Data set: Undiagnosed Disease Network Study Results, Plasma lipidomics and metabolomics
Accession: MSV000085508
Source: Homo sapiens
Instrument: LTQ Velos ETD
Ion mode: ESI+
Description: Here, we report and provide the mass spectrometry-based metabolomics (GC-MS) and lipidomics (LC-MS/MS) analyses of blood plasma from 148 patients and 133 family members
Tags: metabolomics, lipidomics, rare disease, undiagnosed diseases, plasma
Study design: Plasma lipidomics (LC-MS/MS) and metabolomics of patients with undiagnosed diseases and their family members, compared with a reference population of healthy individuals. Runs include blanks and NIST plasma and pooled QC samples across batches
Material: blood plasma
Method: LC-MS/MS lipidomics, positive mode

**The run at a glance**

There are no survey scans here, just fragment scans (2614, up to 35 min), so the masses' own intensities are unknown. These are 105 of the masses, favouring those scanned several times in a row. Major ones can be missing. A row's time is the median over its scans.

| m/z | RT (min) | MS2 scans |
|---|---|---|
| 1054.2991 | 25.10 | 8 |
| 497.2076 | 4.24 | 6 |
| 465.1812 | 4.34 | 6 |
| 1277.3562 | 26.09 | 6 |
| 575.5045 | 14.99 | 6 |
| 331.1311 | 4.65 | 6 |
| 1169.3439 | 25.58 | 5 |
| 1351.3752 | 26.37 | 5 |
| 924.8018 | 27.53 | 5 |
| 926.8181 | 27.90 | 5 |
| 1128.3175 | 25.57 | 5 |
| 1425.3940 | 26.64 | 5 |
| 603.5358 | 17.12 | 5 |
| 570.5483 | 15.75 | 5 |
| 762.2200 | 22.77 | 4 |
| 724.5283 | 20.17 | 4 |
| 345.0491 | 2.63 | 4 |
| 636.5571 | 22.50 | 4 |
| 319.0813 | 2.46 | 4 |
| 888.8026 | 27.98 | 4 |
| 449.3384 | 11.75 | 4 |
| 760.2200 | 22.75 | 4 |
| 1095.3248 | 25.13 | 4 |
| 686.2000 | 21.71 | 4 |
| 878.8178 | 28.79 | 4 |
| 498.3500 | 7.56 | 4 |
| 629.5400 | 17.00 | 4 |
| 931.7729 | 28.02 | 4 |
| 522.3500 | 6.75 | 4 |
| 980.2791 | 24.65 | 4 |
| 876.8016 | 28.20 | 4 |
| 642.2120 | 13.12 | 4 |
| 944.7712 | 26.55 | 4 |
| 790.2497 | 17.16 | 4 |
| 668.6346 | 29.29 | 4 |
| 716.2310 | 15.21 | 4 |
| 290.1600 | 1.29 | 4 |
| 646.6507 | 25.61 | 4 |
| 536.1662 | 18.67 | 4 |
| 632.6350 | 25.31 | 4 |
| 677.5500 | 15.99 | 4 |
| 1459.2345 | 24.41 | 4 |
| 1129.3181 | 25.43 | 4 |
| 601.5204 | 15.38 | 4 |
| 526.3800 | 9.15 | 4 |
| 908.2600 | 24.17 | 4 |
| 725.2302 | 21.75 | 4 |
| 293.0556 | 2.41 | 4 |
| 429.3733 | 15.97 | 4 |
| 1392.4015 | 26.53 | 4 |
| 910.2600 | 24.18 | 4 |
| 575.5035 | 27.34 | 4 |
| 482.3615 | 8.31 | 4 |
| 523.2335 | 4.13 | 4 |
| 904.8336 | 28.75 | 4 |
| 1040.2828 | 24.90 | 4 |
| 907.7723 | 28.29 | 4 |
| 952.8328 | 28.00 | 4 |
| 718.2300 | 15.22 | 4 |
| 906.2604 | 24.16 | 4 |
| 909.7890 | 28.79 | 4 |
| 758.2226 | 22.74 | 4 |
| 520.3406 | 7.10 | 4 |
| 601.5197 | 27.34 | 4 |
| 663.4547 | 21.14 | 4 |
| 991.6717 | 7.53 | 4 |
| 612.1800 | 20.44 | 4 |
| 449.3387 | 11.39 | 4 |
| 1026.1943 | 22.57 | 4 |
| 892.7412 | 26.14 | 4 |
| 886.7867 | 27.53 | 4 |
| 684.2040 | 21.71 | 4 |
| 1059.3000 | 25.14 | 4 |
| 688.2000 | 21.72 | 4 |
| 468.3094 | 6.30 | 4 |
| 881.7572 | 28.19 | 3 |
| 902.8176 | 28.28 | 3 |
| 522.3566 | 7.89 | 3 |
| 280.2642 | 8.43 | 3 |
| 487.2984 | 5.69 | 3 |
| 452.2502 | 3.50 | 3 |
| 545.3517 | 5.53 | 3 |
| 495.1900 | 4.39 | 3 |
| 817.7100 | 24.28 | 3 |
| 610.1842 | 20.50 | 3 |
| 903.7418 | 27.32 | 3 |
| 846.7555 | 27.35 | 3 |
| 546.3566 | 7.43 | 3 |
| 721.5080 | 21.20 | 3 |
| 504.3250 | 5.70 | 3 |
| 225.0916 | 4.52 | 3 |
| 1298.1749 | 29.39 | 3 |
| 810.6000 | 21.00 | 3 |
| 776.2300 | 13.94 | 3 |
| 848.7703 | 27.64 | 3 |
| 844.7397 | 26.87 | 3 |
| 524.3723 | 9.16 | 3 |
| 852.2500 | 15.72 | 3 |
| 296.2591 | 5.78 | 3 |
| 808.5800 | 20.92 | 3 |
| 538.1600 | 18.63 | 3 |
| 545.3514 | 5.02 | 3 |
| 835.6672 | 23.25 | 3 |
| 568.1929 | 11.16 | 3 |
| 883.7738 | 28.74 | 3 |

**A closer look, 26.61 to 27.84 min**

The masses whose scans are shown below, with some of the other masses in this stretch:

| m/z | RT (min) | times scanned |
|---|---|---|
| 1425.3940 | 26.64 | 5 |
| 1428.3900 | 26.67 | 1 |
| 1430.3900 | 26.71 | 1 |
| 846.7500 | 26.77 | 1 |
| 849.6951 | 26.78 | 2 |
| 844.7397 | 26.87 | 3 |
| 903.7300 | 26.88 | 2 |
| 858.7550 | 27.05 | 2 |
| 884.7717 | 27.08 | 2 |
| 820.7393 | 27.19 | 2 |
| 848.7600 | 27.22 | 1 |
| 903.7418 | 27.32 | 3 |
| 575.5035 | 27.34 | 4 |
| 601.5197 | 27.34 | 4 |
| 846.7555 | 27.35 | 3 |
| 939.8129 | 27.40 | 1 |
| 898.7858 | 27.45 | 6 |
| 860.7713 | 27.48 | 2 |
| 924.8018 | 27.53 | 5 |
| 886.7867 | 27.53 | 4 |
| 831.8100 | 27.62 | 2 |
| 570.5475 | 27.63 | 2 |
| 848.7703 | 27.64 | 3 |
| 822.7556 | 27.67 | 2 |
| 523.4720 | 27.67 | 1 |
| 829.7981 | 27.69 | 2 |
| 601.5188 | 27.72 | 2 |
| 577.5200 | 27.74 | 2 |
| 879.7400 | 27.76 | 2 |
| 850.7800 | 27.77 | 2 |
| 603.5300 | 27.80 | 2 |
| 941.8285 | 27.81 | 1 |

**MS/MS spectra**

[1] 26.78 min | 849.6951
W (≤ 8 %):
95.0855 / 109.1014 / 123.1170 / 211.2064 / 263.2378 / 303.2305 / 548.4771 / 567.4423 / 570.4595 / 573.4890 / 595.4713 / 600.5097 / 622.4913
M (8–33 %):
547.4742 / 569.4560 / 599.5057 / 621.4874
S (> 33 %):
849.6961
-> Tentative composition C53H94NaO6+.
Peak assignments:
  95.0855: C7H11+
  109.1014: C8H13+
  123.1170: C9H15+
  211.2064: C14H27O+
  263.2378: C18H31O+
  303.2305: C18H32NaO2+
  547.4742: C35H63O4+
  621.4874: C39H66NaO4+
  849.6961: precursor

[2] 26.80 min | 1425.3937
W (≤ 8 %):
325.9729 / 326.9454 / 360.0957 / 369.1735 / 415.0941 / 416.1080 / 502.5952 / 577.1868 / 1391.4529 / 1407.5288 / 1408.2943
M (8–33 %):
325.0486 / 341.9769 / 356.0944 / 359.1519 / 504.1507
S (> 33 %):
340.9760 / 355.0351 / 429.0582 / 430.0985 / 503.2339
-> Likely siloxane background ion. A better scan would help confirm this. (p = 0.93)

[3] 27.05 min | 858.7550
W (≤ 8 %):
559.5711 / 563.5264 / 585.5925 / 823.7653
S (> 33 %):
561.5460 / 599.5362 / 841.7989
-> Composition C54H100NO6+; not identified further. A better scan would help confirm this. Some main peaks are unassigned, so the spectrum may be mixed.

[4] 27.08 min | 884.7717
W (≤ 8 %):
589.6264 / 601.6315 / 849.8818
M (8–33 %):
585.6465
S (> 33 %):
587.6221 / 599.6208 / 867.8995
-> Tentative composition C56H102NO6+. Some main peaks are unassigned, so the spectrum may be mixed.

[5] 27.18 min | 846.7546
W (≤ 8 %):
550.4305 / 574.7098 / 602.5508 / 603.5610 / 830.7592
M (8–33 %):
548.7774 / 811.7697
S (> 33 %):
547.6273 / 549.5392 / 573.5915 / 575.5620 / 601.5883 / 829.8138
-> Tentative composition C53H100NO6+.

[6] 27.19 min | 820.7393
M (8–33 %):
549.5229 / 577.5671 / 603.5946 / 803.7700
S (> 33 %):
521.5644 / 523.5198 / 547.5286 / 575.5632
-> Composition C51H98NO6+; not identified further. (p = 0.98). Class: Glycerolipids. A better scan would help confirm this.
Peak assignments:
  521.5644: C36H73O+
  549.5229: C36H69O3+

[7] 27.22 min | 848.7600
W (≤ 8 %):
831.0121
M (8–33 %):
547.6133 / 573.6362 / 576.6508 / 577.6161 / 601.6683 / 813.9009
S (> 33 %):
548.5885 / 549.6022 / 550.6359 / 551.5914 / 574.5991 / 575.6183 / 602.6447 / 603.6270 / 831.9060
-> Tentative composition C53H100NO6+. What was isolated is the M+2 isotope of that ion.

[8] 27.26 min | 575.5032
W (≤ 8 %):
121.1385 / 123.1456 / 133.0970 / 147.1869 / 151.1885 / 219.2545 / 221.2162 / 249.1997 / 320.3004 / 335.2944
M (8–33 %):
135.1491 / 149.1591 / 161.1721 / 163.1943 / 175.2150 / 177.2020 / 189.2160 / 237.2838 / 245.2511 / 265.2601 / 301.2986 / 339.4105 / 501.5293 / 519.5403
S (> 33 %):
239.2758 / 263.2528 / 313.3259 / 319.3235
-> Composition C37H67O4+; not identified further. A better scan would help confirm this.

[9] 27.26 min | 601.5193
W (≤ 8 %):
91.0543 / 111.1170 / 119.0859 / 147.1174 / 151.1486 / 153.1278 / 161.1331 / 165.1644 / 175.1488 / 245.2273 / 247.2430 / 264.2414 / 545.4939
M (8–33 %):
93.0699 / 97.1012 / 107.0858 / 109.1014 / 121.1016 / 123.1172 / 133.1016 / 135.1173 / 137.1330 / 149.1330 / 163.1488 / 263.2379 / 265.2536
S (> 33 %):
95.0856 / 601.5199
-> C39H69O4+; most likely C39H70O5 as [M+H-H2O]+. No structure assigned. (p = 0.84).
Peak assignments:
  91.0543: C7H7+
  93.0699: C7H9+
  95.0856: C7H11+
  97.1012: C7H13+
  107.0858: C8H11+
  109.1014: C8H13+
  111.1170: C8H15+
  119.0859: C9H11+
  121.1016: C9H13+
  123.1172: C9H15+
  133.1016: C10H13+
  135.1173: C10H15+
  137.1330: C10H17+
  147.1174: C11H15+
  149.1330: C11H17+
  151.1486: C11H19+
  153.1278: C10H17O+
  161.1331: C12H17+
  163.1488: C12H19+
  165.1644: C12H21+
  175.1488: C13H19+
  245.2273: C18H29+
  247.2430: C18H31+
  263.2379: C18H31O+
  265.2536: C18H33O+
  545.4939: C36H65O3+
  601.5199: precursor

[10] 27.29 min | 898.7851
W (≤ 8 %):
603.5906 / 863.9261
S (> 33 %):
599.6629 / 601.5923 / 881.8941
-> Composition C57H104NO6+; not identified further. A better scan would help confirm this.

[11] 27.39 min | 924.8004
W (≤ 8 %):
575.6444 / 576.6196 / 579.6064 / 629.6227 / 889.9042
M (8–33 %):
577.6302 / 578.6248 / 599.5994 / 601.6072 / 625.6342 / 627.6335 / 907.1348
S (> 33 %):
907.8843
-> Tentative composition C59H106NO6+. Some main peaks are unassigned, so the spectrum may be mixed.

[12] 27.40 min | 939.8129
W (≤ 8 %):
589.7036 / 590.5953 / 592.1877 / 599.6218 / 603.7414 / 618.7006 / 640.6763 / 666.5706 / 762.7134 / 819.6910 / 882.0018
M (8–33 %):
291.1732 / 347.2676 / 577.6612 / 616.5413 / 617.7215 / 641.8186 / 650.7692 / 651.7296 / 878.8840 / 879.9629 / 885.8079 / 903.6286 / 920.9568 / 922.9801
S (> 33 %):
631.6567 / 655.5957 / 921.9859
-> Tentative composition C59H107N2O6+. Another ion of the same compound would help confirm this.

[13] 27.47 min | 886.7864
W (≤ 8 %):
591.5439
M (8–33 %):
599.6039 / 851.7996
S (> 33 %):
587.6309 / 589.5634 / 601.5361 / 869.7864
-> Tentative composition C56H104NO6+.

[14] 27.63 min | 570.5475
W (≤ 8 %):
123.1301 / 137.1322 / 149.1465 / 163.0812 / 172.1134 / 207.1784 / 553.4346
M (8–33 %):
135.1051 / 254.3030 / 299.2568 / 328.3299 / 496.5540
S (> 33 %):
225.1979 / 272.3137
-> Tentative composition C35H72NO4+. A better scan would help confirm this.

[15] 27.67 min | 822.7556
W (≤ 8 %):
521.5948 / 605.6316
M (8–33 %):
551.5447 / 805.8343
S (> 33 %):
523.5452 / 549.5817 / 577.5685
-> Tentative composition C51H100NO6+. A better scan would help confirm this.

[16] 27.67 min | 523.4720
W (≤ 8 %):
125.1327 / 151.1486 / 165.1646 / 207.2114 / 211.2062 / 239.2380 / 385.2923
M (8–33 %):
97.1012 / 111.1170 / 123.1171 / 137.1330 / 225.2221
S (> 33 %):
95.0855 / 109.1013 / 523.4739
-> Composition C33H63O4+; not identified further. (p = 0.96). Class: Glycerolipids.
Peak assignments:
  95.0855: C7H11+
  97.1012: C7H13+
  109.1013: C8H13+
  111.1170: C8H15+
  123.1171: C9H15+
  125.1327: C9H17+
  137.1330: C10H17+
  151.1486: C11H19+
  207.2114: C15H27+
  211.2062: C14H27O+
  225.2221: C15H29O+
  239.2380: C16H31O+
  523.4739: precursor

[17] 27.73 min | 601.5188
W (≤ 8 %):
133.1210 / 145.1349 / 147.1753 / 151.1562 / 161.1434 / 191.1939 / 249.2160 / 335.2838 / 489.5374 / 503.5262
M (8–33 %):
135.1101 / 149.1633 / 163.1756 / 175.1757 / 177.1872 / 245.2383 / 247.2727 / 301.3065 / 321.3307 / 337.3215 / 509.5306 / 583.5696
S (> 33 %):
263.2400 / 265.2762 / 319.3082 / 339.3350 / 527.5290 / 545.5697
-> Tentative composition C39H69O4+.

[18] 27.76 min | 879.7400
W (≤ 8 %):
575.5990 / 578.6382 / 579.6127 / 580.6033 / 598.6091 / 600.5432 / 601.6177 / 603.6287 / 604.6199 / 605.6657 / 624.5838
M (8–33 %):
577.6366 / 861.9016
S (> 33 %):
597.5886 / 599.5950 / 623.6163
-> Composition C55H100NaO6+; not identified further. A better scan would help confirm this.

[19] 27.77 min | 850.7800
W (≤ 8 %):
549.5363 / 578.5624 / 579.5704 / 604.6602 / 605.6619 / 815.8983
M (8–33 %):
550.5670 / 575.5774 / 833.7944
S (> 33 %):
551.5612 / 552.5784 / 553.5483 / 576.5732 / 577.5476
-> Tentative composition C53H102NO6+. What was isolated is the M+2 isotope of that ion.

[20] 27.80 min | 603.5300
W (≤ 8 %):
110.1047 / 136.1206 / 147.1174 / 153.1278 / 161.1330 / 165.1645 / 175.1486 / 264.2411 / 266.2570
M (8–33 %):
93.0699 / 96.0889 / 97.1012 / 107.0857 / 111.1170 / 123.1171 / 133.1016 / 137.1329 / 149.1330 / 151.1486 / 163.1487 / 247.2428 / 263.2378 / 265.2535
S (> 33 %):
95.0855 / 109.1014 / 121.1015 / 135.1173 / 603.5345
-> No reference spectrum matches. Ranked ion formulas (unconfirmed): C34H71N2O6+ 0.41. Fragments with one fitting formula: 165.1645 C12H21+, 163.1487 C12H19+, 161.1330 C12H17+, 153.1278 C10H17O+, 151.1486 C11H19+, 149.1330 C11H17+, 147.1174 C11H15+, 137.1329 C10H17+, 135.1173 C10H15+, 133.1016 C10H13+, 123.1171 C9H15+, 121.1015 C9H13+, 111.1170 C8H15+, 109.1014 C8H13+, 107.0857 C8H11+, 97.1012 C7H13+, 95.0855 C7H11+, 93.0699 C7H9+.

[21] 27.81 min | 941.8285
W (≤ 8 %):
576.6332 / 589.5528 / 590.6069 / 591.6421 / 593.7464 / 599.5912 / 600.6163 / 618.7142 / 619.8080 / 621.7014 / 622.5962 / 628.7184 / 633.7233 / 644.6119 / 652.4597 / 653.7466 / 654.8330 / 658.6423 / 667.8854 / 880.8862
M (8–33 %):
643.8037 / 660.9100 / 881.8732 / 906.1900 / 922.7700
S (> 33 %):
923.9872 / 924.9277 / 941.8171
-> Tentative composition C59H109N2O6+. Another ion of the same compound would help confirm this.

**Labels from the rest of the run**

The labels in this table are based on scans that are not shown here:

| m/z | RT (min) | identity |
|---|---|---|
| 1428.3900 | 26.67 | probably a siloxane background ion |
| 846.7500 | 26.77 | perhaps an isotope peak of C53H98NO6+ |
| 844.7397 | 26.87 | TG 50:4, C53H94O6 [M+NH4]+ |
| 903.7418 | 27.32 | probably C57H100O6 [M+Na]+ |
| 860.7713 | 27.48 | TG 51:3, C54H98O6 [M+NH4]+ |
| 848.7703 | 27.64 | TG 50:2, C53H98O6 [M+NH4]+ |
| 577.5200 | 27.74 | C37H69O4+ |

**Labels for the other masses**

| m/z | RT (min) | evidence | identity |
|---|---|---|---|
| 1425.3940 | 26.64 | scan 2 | probably a siloxane background ion |
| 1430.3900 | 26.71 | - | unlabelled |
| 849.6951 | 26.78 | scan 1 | tentatively C53H94NaO6+ |
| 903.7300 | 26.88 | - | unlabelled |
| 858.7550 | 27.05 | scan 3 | probably C54H100NO6+ (the spectrum may be mixed) |
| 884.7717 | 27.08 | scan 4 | tentatively C56H102NO6+ (the spectrum may be mixed) |
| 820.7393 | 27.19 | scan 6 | probably C51H98NO6+ |
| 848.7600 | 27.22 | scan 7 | perhaps an isotope peak of C53H100NO6+ |
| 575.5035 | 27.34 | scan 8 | probably C37H67O4+ |
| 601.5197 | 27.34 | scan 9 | probably C39H70O5 [M+H-H2O]+ |
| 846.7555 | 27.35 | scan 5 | tentatively C53H100NO6+ |
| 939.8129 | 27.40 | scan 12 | tentatively C59H107N2O6+ |
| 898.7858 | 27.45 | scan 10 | probably C57H104NO6+ |
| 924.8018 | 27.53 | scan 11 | tentatively C59H106NO6+ (the spectrum may be mixed) |
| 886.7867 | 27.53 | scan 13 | tentatively C56H104NO6+ |
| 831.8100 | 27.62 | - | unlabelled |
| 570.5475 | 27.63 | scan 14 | tentatively C35H72NO4+ |
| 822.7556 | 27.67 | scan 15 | tentatively C51H100NO6+ |
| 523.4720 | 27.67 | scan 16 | C33H63O4+ |
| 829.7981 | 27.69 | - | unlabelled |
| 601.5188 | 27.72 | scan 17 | tentatively C39H69O4+ |
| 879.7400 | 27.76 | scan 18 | probably C55H100NaO6+ |
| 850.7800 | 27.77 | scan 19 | perhaps an isotope peak of C53H102NO6+ |
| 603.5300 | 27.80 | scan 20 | unlabelled |
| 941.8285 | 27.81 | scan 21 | tentatively C59H109N2O6+ |